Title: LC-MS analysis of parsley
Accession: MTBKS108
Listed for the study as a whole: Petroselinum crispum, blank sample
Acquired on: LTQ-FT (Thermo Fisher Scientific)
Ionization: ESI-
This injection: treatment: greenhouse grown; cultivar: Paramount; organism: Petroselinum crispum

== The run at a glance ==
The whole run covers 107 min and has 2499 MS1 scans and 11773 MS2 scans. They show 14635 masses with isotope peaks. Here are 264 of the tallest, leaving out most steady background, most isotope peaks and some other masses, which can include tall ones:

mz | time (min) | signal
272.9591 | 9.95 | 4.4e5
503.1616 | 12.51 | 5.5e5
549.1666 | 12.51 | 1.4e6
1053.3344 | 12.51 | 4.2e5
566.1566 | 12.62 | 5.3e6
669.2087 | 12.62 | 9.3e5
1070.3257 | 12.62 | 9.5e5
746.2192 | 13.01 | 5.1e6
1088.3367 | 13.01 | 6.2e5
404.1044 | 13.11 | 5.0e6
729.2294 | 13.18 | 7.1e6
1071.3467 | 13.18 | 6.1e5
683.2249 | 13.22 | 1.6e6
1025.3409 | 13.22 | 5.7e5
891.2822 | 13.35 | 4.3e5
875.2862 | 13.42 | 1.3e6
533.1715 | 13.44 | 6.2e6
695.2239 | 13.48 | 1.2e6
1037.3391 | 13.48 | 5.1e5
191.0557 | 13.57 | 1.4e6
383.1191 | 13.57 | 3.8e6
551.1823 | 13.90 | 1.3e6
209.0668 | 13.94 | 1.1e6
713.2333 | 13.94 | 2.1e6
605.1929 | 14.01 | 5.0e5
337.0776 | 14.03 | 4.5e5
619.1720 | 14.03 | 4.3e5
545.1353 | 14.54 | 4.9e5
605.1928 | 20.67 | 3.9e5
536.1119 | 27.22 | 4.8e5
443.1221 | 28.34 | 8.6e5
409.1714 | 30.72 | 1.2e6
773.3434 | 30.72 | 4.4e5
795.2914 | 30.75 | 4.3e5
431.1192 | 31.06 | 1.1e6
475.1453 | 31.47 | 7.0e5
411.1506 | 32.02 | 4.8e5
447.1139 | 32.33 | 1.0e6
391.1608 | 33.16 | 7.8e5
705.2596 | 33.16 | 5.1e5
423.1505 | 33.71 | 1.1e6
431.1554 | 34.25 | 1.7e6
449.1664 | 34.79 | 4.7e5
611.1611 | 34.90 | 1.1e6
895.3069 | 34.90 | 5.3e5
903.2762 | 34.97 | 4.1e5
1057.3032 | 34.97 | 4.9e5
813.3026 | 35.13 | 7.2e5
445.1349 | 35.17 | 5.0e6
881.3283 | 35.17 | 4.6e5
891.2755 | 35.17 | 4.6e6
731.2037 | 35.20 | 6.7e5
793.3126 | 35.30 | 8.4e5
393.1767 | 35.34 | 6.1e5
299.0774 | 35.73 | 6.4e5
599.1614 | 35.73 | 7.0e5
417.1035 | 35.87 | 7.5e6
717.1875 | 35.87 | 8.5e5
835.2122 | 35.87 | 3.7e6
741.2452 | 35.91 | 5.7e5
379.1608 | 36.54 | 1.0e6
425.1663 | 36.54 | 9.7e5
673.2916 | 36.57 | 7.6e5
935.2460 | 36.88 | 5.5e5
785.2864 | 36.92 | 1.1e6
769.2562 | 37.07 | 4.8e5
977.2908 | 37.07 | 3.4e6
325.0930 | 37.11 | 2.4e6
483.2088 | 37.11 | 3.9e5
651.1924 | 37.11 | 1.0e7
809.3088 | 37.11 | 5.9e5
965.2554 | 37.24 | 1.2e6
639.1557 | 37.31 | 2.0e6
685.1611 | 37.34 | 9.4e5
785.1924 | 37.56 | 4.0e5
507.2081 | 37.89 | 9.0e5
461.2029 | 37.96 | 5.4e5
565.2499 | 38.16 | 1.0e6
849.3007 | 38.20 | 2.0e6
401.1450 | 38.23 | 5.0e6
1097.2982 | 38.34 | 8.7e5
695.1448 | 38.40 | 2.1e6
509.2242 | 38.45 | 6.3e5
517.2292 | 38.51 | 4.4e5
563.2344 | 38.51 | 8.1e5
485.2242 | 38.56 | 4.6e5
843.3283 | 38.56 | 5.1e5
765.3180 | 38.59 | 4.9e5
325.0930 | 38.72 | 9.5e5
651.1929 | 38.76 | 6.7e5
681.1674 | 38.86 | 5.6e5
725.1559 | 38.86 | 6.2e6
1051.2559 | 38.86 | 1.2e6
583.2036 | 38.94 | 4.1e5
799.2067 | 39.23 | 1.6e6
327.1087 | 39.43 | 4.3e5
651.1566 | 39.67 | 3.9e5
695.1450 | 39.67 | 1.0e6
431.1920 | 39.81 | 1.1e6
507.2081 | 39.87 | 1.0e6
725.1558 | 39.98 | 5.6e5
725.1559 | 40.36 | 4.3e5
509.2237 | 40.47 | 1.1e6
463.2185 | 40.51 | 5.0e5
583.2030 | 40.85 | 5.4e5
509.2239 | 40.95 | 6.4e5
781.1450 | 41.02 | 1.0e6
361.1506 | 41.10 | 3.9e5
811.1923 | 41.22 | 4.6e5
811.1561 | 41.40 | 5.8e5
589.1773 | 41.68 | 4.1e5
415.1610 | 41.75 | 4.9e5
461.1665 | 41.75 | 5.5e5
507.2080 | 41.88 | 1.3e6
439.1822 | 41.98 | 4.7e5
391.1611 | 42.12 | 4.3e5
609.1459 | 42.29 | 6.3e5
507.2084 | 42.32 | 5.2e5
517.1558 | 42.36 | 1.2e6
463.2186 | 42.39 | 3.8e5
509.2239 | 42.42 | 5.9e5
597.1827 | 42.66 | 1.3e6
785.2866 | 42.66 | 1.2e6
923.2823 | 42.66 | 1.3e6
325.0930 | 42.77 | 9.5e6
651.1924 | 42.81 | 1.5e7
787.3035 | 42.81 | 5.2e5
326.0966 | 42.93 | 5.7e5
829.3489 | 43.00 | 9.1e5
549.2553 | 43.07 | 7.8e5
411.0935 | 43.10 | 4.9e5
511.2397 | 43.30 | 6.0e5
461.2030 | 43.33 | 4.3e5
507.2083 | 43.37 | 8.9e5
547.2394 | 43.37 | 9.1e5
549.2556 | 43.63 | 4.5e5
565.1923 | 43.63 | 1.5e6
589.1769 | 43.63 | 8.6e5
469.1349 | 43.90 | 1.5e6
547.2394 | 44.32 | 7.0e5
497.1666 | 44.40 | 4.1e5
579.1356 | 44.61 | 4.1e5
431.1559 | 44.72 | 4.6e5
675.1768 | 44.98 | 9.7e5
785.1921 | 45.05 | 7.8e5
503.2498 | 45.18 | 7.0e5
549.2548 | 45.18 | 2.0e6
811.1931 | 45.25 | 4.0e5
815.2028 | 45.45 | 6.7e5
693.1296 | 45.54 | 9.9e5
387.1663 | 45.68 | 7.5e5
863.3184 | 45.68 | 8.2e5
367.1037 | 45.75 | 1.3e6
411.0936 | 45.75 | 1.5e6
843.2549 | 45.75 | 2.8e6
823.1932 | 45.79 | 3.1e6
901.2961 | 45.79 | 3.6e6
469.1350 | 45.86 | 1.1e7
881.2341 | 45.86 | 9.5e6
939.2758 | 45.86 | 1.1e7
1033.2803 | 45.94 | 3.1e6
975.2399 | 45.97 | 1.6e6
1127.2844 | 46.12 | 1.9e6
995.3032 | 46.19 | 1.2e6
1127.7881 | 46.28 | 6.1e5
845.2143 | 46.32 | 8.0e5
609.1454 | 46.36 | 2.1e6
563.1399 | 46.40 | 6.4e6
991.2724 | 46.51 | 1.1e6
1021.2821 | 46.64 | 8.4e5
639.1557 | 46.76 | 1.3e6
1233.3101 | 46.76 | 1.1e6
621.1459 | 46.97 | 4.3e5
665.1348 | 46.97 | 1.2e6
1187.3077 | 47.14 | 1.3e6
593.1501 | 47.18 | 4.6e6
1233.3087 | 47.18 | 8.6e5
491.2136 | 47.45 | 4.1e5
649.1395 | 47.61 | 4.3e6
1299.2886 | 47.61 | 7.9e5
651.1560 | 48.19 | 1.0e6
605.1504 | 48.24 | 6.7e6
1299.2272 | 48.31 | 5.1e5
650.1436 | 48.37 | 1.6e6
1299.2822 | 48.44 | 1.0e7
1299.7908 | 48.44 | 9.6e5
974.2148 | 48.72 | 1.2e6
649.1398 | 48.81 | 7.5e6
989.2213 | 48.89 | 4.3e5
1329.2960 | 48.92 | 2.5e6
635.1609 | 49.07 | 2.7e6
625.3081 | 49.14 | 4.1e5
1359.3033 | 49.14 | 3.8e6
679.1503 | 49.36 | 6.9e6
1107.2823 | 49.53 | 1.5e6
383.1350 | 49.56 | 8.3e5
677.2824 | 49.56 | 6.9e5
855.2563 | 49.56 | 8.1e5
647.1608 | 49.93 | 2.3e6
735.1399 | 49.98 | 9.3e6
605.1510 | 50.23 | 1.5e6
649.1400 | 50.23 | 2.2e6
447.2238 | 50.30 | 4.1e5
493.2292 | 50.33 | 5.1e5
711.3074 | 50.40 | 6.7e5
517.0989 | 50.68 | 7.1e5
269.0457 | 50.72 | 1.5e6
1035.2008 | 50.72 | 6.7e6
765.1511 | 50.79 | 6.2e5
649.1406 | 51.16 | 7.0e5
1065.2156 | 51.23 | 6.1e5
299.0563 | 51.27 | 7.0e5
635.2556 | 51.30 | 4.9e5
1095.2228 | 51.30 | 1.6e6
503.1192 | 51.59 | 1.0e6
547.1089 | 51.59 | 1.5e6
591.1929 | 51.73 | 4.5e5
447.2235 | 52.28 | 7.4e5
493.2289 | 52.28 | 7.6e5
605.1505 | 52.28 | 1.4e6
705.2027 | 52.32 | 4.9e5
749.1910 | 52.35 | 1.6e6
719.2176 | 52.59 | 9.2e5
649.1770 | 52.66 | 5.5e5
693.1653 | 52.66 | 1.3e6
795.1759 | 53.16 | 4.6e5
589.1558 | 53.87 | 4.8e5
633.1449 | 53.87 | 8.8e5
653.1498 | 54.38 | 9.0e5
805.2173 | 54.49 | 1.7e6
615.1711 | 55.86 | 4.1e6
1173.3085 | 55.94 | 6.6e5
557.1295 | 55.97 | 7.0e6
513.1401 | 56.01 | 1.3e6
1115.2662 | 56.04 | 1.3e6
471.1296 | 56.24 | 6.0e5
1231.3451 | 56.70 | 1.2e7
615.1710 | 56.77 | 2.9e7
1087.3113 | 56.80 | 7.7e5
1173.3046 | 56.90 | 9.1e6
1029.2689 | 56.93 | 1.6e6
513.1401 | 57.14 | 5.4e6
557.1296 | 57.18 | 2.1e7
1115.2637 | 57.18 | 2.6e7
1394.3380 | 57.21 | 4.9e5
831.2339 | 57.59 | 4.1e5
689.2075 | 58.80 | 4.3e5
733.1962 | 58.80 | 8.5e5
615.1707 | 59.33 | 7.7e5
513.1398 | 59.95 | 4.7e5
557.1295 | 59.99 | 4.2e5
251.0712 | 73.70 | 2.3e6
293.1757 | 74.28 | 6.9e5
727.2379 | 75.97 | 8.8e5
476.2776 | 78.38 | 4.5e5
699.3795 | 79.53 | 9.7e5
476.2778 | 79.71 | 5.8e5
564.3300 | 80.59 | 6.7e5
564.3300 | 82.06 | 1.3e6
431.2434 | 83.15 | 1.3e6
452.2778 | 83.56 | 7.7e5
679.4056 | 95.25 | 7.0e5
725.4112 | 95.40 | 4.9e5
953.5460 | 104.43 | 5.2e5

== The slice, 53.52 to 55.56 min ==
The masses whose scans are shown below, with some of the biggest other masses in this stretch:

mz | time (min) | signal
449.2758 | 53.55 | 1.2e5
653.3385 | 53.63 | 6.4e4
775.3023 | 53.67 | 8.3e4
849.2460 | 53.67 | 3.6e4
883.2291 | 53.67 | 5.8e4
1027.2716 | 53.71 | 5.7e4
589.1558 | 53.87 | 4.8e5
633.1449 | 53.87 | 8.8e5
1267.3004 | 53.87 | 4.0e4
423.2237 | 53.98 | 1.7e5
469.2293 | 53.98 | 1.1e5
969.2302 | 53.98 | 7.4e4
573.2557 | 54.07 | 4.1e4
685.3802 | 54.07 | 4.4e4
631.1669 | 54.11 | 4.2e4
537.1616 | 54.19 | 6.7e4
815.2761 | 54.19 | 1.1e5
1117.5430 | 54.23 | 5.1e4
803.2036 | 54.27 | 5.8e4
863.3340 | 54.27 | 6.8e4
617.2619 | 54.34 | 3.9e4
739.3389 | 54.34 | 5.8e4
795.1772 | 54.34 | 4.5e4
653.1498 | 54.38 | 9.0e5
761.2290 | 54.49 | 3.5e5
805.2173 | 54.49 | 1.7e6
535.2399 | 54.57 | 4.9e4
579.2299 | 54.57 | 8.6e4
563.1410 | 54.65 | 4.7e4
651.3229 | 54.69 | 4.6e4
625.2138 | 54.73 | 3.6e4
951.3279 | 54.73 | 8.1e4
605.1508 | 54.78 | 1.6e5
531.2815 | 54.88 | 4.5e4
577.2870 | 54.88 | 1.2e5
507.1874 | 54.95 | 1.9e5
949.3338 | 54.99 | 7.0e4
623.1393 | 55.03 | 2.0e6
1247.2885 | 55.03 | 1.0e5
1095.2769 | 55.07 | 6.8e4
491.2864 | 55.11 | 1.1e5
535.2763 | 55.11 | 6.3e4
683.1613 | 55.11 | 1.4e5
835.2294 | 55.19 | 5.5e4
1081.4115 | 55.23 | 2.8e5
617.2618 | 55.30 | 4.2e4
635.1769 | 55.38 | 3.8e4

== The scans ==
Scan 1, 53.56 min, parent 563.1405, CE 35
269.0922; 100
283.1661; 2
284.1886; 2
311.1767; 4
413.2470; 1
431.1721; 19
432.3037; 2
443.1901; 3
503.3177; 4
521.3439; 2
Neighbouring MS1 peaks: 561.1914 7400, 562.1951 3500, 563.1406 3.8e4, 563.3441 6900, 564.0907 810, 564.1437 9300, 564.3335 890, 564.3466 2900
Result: Best ion formula, uncertain: C26H27O14-. A better scan would help confirm this. Some main peaks are unassigned, so the spectrum may be mixed.

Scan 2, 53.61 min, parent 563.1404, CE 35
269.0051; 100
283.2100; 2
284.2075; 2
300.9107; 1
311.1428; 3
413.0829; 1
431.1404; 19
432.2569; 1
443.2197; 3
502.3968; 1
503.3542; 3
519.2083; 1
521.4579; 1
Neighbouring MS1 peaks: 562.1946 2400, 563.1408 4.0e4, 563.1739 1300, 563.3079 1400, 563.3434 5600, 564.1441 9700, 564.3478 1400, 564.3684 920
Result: Best ion formula, uncertain: C26H27O14-. A better scan would help confirm this. Some main peaks are unassigned, so the spectrum may be mixed.

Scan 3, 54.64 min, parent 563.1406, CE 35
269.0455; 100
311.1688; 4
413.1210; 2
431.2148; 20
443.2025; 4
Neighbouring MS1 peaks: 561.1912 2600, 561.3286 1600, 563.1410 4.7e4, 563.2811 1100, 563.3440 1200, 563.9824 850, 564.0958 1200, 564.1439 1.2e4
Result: Best ion formula, uncertain: C26H27O14-. Another ion of the same compound would help confirm this.
Peaks:
- 269.0455 C15H9O5-

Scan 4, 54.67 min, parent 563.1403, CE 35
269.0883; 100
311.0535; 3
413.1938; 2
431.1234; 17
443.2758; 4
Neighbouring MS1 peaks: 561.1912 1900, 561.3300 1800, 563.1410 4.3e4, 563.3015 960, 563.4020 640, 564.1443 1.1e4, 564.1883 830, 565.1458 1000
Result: Best ion formula, uncertain: C26H27O14-.
Peaks:
- 269.0883 C9H17O9-
Chance of each structure for C25H26O12 [M+HCOO]-:
- 6'-Malonyl-3-Glu Medicarpin (NMR), COc1ccc2c(c1)OC1c3ccc(OC4OC(COC(=O)CC(=O)O)C(O)C(O)C4O)cc3OCC21 30%
- none of these 70%

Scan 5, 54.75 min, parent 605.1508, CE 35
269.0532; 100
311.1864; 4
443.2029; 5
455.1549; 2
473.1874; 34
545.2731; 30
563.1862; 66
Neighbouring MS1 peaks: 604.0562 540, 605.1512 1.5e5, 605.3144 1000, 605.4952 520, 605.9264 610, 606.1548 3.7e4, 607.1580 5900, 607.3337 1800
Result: Best ion formula, uncertain: C28H29O15-. A better scan would help confirm this. Some main peaks are unassigned, so the spectrum may be mixed.

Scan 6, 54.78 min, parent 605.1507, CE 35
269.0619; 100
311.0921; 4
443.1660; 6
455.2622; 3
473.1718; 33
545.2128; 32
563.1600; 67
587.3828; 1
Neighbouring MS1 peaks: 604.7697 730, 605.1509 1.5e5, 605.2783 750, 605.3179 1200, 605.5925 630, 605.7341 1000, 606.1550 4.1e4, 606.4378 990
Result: Best ion formula, uncertain: C28H29O15-. A better scan would help confirm this. Some main peaks are unassigned, so the spectrum may be mixed.

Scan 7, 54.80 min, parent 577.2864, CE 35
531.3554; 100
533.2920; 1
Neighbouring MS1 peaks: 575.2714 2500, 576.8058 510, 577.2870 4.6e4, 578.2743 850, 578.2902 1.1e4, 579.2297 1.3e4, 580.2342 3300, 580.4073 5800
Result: The ion is C27H45O13-. A better scan would help confirm this. Some main peaks are unassigned, so the spectrum may be mixed.

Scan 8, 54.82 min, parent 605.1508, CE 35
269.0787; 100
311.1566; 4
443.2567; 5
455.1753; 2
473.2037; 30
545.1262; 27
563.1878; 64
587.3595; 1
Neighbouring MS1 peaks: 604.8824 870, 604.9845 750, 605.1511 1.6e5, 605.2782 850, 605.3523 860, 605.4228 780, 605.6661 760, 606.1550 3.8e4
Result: Best ion formula, uncertain: C28H29O15-. A better scan would help confirm this. Some main peaks are unassigned, so the spectrum may be mixed.

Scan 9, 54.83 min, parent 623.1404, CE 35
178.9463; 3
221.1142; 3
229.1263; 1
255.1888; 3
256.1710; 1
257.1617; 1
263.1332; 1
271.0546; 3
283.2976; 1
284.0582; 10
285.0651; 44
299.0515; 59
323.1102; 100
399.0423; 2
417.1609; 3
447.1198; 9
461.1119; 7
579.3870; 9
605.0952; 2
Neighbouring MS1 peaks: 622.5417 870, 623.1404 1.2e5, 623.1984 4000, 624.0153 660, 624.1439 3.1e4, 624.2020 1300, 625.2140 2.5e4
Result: Best ion formula, uncertain: C31H27O14-. A better scan would help confirm this.

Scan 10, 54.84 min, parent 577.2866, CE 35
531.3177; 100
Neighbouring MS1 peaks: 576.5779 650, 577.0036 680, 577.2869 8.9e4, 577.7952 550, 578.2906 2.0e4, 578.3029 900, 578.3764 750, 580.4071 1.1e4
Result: The ion is C27H45O13-. A better scan would help confirm this. Some main peaks are unassigned, so the spectrum may be mixed.

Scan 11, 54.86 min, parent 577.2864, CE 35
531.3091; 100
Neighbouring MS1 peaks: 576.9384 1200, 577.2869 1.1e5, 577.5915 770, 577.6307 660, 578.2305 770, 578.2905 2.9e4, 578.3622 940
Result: The ion is C27H45O13-. A better scan would help confirm this. Some main peaks are unassigned, so the spectrum may be mixed.

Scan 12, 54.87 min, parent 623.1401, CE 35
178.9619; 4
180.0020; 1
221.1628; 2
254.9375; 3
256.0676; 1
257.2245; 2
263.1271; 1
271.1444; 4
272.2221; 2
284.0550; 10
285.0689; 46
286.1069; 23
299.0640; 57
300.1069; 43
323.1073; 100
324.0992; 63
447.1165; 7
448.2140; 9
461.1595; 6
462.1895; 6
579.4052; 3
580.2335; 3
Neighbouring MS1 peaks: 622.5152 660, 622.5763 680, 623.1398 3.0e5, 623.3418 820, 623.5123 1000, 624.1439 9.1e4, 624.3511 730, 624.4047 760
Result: Best ion formula, uncertain: C31H27O14-. A better scan would help confirm this.
Peaks:
- 461.1595 C27H25O7-
- 324.0992 C19H16O5-•
- 323.1073 C23H15O2-
- 286.1069 C13H18O7-•

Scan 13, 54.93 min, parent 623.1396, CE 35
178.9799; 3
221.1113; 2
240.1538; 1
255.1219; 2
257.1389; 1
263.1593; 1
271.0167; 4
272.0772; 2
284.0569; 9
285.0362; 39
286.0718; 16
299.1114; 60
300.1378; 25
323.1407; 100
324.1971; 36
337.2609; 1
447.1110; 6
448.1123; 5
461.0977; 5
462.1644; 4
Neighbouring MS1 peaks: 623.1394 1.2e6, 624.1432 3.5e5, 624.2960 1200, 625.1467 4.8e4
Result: Best ion formula, uncertain: C31H27O14-. A better scan would help confirm this.

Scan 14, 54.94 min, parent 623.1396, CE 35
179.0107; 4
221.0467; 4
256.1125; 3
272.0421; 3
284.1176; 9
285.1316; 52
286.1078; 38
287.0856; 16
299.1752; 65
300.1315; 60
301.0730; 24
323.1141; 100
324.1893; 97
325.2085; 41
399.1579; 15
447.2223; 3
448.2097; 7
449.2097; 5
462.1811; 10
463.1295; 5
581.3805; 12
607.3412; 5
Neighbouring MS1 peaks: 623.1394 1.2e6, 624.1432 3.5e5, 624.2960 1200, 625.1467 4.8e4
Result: Best ion formula, uncertain: C31H27O14-. A better scan would help confirm this.

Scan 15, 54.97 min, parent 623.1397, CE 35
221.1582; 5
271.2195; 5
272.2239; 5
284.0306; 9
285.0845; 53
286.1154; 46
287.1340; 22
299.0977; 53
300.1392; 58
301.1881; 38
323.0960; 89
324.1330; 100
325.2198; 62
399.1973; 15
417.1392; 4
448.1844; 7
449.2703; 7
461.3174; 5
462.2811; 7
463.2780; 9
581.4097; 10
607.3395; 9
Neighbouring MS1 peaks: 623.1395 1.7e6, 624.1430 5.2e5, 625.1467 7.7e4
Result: Best ion formula, uncertain: C31H27O14-. A better scan would help confirm this.

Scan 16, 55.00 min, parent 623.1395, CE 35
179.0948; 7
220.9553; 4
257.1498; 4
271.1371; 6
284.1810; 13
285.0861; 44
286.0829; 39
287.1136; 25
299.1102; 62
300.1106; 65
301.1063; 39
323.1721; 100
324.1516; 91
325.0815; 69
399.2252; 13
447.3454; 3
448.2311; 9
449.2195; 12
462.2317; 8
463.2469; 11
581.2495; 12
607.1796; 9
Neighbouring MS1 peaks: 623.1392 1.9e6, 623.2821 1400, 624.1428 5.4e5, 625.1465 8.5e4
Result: Best ion formula, uncertain: C31H27O14-. A better scan would help confirm this.

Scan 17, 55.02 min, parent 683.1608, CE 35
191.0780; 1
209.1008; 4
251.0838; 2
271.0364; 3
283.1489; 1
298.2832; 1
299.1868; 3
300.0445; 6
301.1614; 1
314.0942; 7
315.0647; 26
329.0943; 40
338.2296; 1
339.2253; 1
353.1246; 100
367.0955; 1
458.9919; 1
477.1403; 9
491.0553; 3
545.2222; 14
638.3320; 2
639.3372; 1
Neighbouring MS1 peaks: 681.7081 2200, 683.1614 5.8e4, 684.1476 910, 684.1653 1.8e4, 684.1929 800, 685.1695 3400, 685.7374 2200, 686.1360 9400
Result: Best ion formula, uncertain: C33H31O16-. A better scan would help confirm this.
Peaks:
- 477.1403 C23H25O11-
- 353.1246 C17H21O8-

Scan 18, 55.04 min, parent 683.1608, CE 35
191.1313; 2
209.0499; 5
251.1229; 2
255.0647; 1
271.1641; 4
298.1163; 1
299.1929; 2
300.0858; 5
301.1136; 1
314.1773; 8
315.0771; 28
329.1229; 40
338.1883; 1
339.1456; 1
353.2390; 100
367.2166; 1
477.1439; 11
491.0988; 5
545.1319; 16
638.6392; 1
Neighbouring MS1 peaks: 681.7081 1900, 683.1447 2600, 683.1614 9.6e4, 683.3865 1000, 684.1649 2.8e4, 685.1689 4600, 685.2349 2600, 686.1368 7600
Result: Best ion formula, uncertain: C33H31O16-. A better scan would help confirm this. Some main peaks are unassigned, so the spectrum may be mixed.

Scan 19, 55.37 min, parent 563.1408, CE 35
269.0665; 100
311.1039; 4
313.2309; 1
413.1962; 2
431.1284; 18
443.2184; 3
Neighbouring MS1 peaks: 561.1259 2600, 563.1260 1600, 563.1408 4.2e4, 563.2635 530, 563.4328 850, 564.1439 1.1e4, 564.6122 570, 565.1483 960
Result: Best ion formula, uncertain: C26H27O14-. A better scan would help confirm this.
Peaks:
- 269.0665 C12H13O7-
Chance of each structure for C26H28O14 [M-H]-:
- Schaftoside, O=c1cc(-c2ccc(O)cc2)oc2c(C3OCC(O)C(O)C3O)c(O)c(C3OC(CO)C(O)C(O)C3O)c(O)c12 23%
- Apiin, O=c1cc(-c2ccc(O)cc2)oc2cc(OC3OC(CO)C(O)C(O)C3OC3OCC(O)(CO)C3O)cc(O)c12 5%
- none of these 72%

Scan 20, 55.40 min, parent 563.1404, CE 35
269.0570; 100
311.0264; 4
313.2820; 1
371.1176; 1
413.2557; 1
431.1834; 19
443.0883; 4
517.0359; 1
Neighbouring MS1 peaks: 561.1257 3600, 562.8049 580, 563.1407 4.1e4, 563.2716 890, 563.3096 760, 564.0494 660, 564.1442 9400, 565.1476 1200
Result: Best ion formula, uncertain: C26H27O14-. A better scan would help confirm this. Some main peaks are unassigned, so the spectrum may be mixed.

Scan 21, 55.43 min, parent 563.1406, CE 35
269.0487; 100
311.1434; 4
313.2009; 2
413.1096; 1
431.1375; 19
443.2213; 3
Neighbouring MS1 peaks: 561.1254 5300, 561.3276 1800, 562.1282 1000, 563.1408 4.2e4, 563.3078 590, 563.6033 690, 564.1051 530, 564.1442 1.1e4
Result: Best ion formula, uncertain: C26H27O14-. A better scan would help confirm this. Some main peaks are unassigned, so the spectrum may be mixed.

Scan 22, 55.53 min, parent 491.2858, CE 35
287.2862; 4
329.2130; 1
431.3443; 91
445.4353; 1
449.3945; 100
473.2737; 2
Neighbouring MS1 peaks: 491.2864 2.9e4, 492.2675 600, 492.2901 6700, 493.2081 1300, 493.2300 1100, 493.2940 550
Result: Best ion formula, uncertain: C24H43O10-. Some main peaks are unassigned, so the spectrum may be mixed.

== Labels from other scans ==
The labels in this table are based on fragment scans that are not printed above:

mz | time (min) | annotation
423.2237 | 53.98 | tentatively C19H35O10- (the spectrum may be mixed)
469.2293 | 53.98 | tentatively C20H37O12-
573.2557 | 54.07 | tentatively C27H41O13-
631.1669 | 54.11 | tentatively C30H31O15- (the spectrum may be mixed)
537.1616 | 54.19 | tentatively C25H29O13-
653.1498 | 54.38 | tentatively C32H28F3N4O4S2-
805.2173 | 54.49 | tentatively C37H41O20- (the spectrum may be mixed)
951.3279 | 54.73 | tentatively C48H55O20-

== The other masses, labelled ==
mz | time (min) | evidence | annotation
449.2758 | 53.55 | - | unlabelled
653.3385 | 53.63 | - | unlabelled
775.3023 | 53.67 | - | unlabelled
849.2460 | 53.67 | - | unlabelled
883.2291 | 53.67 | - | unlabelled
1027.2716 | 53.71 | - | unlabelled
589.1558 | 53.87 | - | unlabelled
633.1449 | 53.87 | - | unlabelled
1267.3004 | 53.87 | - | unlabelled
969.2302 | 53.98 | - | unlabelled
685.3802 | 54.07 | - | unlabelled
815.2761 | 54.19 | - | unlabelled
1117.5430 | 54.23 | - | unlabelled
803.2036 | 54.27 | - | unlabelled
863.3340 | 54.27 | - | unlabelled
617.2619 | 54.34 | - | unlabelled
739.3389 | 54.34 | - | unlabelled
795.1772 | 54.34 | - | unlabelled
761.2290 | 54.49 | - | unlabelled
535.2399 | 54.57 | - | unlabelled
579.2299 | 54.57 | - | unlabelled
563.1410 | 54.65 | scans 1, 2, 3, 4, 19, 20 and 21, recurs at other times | tentatively C26H27O14- (the spectrum may be mixed) (perhaps background, or a peak's tail)
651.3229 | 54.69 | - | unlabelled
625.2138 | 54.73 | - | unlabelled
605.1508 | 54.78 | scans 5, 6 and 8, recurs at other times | tentatively C28H29O15- (the spectrum may be mixed) (perhaps background, or a peak's tail)
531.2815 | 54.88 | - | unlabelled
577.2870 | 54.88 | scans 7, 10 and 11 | probably C27H45O13- (the spectrum may be mixed)
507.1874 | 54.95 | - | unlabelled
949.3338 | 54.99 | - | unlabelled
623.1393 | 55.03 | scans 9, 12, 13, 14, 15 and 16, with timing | probably [M-H]- of the molecule that gives 683.1613 (tentatively C31H28O14)
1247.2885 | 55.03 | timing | probably [2M-H]- of the molecule that gives 683.1613 (tentatively C31H28O14)
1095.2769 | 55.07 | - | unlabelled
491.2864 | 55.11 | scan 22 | tentatively C24H43O10- (the spectrum may be mixed)
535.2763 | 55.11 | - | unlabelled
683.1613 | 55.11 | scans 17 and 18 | tentatively C33H31O16-, which with 623.1393 and 1247.2885 fits [M+CH3COO]- of C31H28O14
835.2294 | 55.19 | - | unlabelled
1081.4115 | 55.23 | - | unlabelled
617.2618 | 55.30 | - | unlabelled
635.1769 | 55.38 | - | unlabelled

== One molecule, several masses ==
- At 55.11 min, 3 masses probably come from one molecule, C31H28O14: 683.1613 [M+CH3COO]-, 623.1393 [M-H]- and 1247.2885 [2M-H]-.